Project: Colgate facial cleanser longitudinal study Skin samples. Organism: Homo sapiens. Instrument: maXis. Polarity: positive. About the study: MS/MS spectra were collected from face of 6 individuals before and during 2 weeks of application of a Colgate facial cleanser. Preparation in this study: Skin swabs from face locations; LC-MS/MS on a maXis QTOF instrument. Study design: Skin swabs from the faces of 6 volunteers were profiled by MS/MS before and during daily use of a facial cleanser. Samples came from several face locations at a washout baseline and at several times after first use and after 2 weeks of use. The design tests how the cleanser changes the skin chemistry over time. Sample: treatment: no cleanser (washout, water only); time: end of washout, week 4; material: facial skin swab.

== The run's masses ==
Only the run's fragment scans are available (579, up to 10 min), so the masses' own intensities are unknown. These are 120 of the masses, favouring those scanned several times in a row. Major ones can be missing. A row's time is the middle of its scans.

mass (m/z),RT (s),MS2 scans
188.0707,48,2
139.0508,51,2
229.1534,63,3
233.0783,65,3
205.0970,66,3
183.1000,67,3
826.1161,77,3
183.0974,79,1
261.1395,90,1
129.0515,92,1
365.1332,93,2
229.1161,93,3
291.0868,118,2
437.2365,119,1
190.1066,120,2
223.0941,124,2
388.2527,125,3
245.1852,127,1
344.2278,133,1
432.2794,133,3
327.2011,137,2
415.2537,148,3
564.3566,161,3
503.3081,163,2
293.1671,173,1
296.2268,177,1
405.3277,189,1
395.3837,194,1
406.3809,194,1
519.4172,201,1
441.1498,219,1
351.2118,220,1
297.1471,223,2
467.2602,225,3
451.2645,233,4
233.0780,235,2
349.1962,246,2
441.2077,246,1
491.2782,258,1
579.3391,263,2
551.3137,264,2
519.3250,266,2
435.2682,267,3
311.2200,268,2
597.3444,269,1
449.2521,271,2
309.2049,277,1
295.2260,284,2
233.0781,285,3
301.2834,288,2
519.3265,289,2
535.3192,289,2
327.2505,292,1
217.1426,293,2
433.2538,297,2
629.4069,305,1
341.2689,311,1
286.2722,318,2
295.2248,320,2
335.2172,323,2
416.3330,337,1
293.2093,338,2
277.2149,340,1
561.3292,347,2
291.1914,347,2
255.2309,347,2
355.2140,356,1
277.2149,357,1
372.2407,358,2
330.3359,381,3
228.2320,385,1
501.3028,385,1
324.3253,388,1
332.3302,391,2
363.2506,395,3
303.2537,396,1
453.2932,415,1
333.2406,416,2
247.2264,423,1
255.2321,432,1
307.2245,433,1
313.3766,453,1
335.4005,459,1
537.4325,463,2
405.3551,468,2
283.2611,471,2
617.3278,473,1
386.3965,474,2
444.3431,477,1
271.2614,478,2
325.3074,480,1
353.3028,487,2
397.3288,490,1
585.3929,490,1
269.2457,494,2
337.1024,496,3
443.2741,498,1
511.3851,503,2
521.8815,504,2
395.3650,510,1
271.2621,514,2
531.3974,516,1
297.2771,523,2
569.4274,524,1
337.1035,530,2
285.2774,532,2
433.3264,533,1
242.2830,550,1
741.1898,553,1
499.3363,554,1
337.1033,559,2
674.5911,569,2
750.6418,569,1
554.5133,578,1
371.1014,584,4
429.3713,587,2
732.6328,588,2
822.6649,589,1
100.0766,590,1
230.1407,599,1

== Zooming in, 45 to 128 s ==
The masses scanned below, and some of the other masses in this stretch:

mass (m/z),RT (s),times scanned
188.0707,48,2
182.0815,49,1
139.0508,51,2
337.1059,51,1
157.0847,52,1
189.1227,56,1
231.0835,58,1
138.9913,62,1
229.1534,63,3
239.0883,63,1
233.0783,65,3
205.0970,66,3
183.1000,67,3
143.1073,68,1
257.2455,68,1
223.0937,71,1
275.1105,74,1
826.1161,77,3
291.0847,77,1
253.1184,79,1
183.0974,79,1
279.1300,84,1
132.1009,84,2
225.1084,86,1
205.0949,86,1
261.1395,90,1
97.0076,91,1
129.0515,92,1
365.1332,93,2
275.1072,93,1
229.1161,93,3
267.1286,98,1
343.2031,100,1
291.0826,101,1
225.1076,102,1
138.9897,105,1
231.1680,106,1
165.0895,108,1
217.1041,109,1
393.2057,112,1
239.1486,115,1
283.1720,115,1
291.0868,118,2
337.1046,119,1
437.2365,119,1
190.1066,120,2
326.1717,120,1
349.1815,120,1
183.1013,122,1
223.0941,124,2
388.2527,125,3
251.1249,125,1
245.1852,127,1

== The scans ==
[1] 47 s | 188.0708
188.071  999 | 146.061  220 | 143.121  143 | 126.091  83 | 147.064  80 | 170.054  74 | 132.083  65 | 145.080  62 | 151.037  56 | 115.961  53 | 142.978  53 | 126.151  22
Composition C11H10NO2+; not identified further. This scan alone may not settle the call.

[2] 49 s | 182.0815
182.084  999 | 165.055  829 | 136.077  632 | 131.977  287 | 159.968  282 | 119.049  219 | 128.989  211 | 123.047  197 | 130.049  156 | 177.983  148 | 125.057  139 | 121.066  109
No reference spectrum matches. Formula: undetermined. Mass differences fit NH3 to 165.055, CH2O2 to 136.077.

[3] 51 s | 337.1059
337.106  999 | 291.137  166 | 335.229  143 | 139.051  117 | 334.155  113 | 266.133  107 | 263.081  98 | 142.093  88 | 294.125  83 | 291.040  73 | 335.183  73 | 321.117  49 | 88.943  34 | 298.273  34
Best ion formula, uncertain: C18H18NaO5+. This ion alone may not settle the call.

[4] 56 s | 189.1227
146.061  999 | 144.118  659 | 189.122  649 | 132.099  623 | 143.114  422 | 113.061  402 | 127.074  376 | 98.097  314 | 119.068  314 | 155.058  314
Likely formula C8H16N2O3 ([M+H]+, ion C8H17N2O3+).

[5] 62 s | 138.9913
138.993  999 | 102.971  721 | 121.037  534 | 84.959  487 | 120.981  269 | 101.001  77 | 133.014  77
Probably not a sample metabolite as such: calcium adduct ion, CaCH7O5+. Estimated probability 0.79.

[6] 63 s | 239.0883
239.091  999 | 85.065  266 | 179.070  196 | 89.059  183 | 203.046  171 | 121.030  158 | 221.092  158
Best ion formula, uncertain: C10H16NaO5+. Estimated probability 0.51.
Peak assignments: 85.065 C5H9O+; 89.059 C4H9O2+; 179.070 C10H11O3+; 239.091 C10H16NaO5+ (precursor)

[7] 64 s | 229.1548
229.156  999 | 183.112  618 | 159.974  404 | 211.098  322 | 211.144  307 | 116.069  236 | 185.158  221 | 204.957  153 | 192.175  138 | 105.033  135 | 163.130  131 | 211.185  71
Composition C11H21N2O3+; not identified further. This scan alone may not settle the call.

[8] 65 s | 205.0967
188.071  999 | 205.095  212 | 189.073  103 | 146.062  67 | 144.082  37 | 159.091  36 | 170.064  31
[M+H]+ of C11H12N2O2, probably Tryptophan, NC(Cc1c[nH]c2ccccc12)C(=O)O. This scan alone may not settle the call. Estimated probability 0.72.
Peak assignments: 188.071 C11H10NO2+ (loss of NH3); 205.095 C11H13N2O2+ (precursor)
Ranked candidates for C11H12N2O2 [M+H]+: Tryptophan, NC(Cc1c[nH]c2ccccc12)C(=O)O (72%); something else (28%)

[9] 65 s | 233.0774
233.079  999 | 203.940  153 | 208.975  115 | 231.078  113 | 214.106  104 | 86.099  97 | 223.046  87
Best ion formula, uncertain: C11H14NaO4+. This scan alone may not settle the call.

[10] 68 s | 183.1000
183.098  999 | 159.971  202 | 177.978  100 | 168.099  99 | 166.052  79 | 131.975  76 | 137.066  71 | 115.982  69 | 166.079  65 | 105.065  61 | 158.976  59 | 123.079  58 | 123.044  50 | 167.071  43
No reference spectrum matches. Formula: undetermined. Mass differences fit C2H4O2 to 123.079.

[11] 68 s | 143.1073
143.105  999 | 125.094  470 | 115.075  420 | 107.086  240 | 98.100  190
Best ion formula, uncertain: C8H15O2+. This scan alone may not settle the call.

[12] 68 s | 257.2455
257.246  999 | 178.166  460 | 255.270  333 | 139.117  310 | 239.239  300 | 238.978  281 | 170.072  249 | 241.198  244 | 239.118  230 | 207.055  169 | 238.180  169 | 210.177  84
Best ion formula, uncertain: C16H33O2+. This scan alone may not settle the call. Some main peaks are unassigned, so the spectrum may be mixed.

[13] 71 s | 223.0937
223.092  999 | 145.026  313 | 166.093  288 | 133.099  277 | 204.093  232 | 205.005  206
Likely formula C10H16O4 ([M+Na]+, ion C10H16NaO4+).

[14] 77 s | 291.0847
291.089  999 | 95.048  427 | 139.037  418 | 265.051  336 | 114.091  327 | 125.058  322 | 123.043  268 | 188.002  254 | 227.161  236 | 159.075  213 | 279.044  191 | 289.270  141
Composition C15H15O6+; not identified further. This scan alone may not settle the call. Some main peaks are unassigned, so the spectrum may be mixed.

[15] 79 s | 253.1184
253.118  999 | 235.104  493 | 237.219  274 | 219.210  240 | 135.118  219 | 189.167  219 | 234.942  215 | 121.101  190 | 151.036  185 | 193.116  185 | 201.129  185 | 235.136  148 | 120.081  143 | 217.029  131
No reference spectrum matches. Formula: undetermined. Fragments with one fitting formula: 121.101 C9H13+, 120.081 C8H10N+.

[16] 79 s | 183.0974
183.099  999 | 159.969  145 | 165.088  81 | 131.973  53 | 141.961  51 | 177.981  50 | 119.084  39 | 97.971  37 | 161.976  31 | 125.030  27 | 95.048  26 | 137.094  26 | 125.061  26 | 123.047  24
Best ion formula, uncertain: C6H11N6O+. This scan alone may not settle the call.

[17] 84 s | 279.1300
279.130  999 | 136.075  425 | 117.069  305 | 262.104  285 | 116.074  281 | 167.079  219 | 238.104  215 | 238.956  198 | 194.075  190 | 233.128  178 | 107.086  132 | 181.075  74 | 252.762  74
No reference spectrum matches. Tentative formulas, best first: C12H20N2NaO4+, score 0.40; C9H19N4O6+, score 0.22. Mass differences fit NH3 to 262.104. Fragments with one fitting formula: 107.086 C8H11+.

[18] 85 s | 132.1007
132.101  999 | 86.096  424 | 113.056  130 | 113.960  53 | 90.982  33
Likely formula C6H13NO2 ([M+H]+, ion C6H14NO2+). Estimated probability 0.83. Likely class: Carboxylic acids and derivatives.
Peak assignments: 86.096 C5H12N+ (loss of CH2O2); 132.101 C6H14NO2+ (precursor)
Ranked candidates for C6H13NO2 [M+H]+: Isoleucine, CCC(C)C(N)C(=O)O (27%); something else (73%)

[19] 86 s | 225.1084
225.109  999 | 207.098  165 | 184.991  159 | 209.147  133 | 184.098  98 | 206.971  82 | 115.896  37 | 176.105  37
Best ion formula, uncertain: C10H18NaO4+. This scan alone may not settle the call.

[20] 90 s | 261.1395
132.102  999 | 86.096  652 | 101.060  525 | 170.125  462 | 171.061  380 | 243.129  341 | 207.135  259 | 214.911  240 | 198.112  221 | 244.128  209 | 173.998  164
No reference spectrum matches. Formula: undetermined. Mass differences fit H2O to 243.129. Fragments with one fitting formula: 86.096 C5H12N+.

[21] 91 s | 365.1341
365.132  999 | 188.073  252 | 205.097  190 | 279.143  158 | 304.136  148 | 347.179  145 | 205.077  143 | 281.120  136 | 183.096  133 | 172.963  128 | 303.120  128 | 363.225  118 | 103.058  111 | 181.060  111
Best ion formula, uncertain: C20H22NaO5+. This ion alone may not settle the call. Some main peaks are unassigned, so the spectrum may be mixed.

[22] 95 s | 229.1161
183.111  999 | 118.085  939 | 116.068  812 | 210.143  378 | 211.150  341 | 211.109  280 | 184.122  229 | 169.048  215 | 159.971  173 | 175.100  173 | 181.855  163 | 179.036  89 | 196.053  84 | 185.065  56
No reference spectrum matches. Formula: undetermined. Mass differences fit CH2O2 to 183.111. Fragments with one fitting formula: 118.085 C5H12NO2+.

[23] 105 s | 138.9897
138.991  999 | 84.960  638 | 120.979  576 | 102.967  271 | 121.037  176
Reads as inorganic or metal-containing ion. Estimated probability 0.80.

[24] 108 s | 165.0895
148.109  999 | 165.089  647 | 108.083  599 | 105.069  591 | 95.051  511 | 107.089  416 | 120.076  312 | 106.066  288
Best ion formula, uncertain: C8H14NaO2+. This ion alone may not settle the call. Some main peaks are unassigned, so the spectrum may be mixed.

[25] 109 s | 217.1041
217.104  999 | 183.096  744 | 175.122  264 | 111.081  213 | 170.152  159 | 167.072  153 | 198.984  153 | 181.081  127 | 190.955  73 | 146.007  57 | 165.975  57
Best ion formula, uncertain: C8H18NaO5+. This ion alone may not settle the call. Some main peaks are unassigned, so the spectrum may be mixed.

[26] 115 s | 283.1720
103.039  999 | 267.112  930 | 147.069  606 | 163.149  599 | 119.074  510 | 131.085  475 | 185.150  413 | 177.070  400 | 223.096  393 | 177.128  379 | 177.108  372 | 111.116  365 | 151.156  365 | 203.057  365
Best ion formula, uncertain: C12H27O7+. This scan alone may not settle the call.

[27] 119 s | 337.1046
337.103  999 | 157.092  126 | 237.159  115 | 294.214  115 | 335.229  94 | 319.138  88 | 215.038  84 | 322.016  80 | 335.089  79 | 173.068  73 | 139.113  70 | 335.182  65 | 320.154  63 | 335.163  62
Composition C18H18NaO5+; not identified further. This ion alone may not settle the call.

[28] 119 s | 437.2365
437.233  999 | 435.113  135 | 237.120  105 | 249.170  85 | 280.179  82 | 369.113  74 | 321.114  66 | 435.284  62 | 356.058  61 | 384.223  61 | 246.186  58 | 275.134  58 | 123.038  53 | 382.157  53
Best ion formula, uncertain: C18H38NaO10+. This ion alone may not settle the call.

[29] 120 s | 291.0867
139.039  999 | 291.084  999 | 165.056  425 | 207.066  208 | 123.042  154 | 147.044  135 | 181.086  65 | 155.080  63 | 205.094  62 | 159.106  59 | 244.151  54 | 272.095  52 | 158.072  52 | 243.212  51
Likely formula C15H14O6 ([M+H]+, ion C15H15O6+). Estimated probability 0.89. Likely class: Flavonoids.
Peak assignments: 139.039 C7H7O3+; 147.044 C9H7O2+; 207.066 C11H11O4+ (loss of C4H4O2); 291.084 C15H15O6+ (precursor)
Ranked candidates for C15H14O6 [M+H]+: epicatechin, Oc1cc(O)c2c(c1)OC(c1ccc(O)c(O)c1)C(O)C2 (25%); 3`,4,4`,5,7-Pentahydroxyflavan, Oc1cc(O)c2c(c1)OC(c1ccc(O)c(O)c1)CC2O (4%); Mesquitol, Oc1ccc(C2Oc3c(ccc(O)c3O)CC2O)cc1O (4%); something else (67%)

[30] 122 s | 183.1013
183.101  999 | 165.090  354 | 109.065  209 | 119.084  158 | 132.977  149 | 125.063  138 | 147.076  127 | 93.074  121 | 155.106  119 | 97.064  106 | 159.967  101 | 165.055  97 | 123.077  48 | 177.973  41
Likely formula C10H14O3 ([M+H]+, ion C10H15O3+). Estimated probability 0.93.
Peak assignments: 97.064 C6H9O+ (loss of C4H6O2); 109.065 C7H9O+ (loss of C3H6O2); 119.084 C9H11+ (loss of CH2O2 + H2O); 155.106 C9H15O2+ (loss of CO); 165.090 C10H13O2+ (loss of H2O); 183.101 C10H15O3+ (precursor)

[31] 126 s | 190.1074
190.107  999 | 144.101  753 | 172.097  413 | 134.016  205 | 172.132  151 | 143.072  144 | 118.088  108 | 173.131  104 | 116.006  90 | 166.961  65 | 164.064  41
Composition C8H16NO4+; not identified further. Estimated probability 1.00. Likely class: Carboxylic acids and derivatives.
Peak assignments: 144.101 C7H14NO2+ (loss of CH2O2); 172.097 C8H14NO3+ (loss of H2O); 190.107 C8H16NO4+ (precursor)

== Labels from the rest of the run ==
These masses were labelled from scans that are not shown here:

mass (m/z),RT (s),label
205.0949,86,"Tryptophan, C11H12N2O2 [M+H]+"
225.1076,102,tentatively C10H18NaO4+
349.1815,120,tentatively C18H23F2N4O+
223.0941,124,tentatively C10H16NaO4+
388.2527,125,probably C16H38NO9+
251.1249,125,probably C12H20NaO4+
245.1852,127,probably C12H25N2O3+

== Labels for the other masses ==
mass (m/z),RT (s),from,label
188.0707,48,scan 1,probably C11H10NO2+
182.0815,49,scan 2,not assigned
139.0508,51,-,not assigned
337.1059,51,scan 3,tentatively C18H18NaO5+
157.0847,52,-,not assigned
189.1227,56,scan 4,probably C8H16N2O3 [M+H]+
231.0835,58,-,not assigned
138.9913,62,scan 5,probably a calcium adduct ion
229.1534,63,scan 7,probably C11H21N2O3+
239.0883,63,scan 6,tentatively C10H16NaO5+
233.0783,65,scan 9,tentatively C11H14NaO4+
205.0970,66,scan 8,"likely Tryptophan, C11H12N2O2 [M+H]+"
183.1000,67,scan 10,not assigned
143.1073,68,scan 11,tentatively C8H15O2+
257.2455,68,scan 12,tentatively C16H33O2+ (the spectrum may be mixed)
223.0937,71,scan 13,probably C10H16O4 [M+Na]+
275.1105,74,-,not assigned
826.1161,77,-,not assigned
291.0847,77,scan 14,probably C15H15O6+ (the spectrum may be mixed)
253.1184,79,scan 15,not assigned
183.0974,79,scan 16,tentatively C6H11N6O+
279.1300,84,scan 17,not assigned
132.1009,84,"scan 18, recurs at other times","probably C6H13NO2 [M+H]+ (perhaps background, or a peak's tail)"
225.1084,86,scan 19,tentatively C10H18NaO4+
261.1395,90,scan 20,not assigned
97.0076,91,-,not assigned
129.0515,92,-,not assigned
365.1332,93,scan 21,tentatively C20H22NaO5+ (the spectrum may be mixed)
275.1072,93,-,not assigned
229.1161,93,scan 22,not assigned
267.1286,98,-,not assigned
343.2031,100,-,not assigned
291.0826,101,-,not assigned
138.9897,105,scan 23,probably an inorganic or metal-containing ion
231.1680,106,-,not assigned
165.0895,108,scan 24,tentatively C8H14NaO2+ (the spectrum may be mixed)
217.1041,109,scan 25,tentatively C8H18NaO5+ (the spectrum may be mixed)
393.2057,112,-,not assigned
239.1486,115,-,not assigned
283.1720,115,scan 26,tentatively C12H27O7+
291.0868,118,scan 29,probably C15H14O6 [M+H]+
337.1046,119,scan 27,probably C18H18NaO5+
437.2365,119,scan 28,tentatively C18H38NaO10+
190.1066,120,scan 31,C8H16NO4+
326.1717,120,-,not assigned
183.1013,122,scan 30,probably C10H14O3 [M+H]+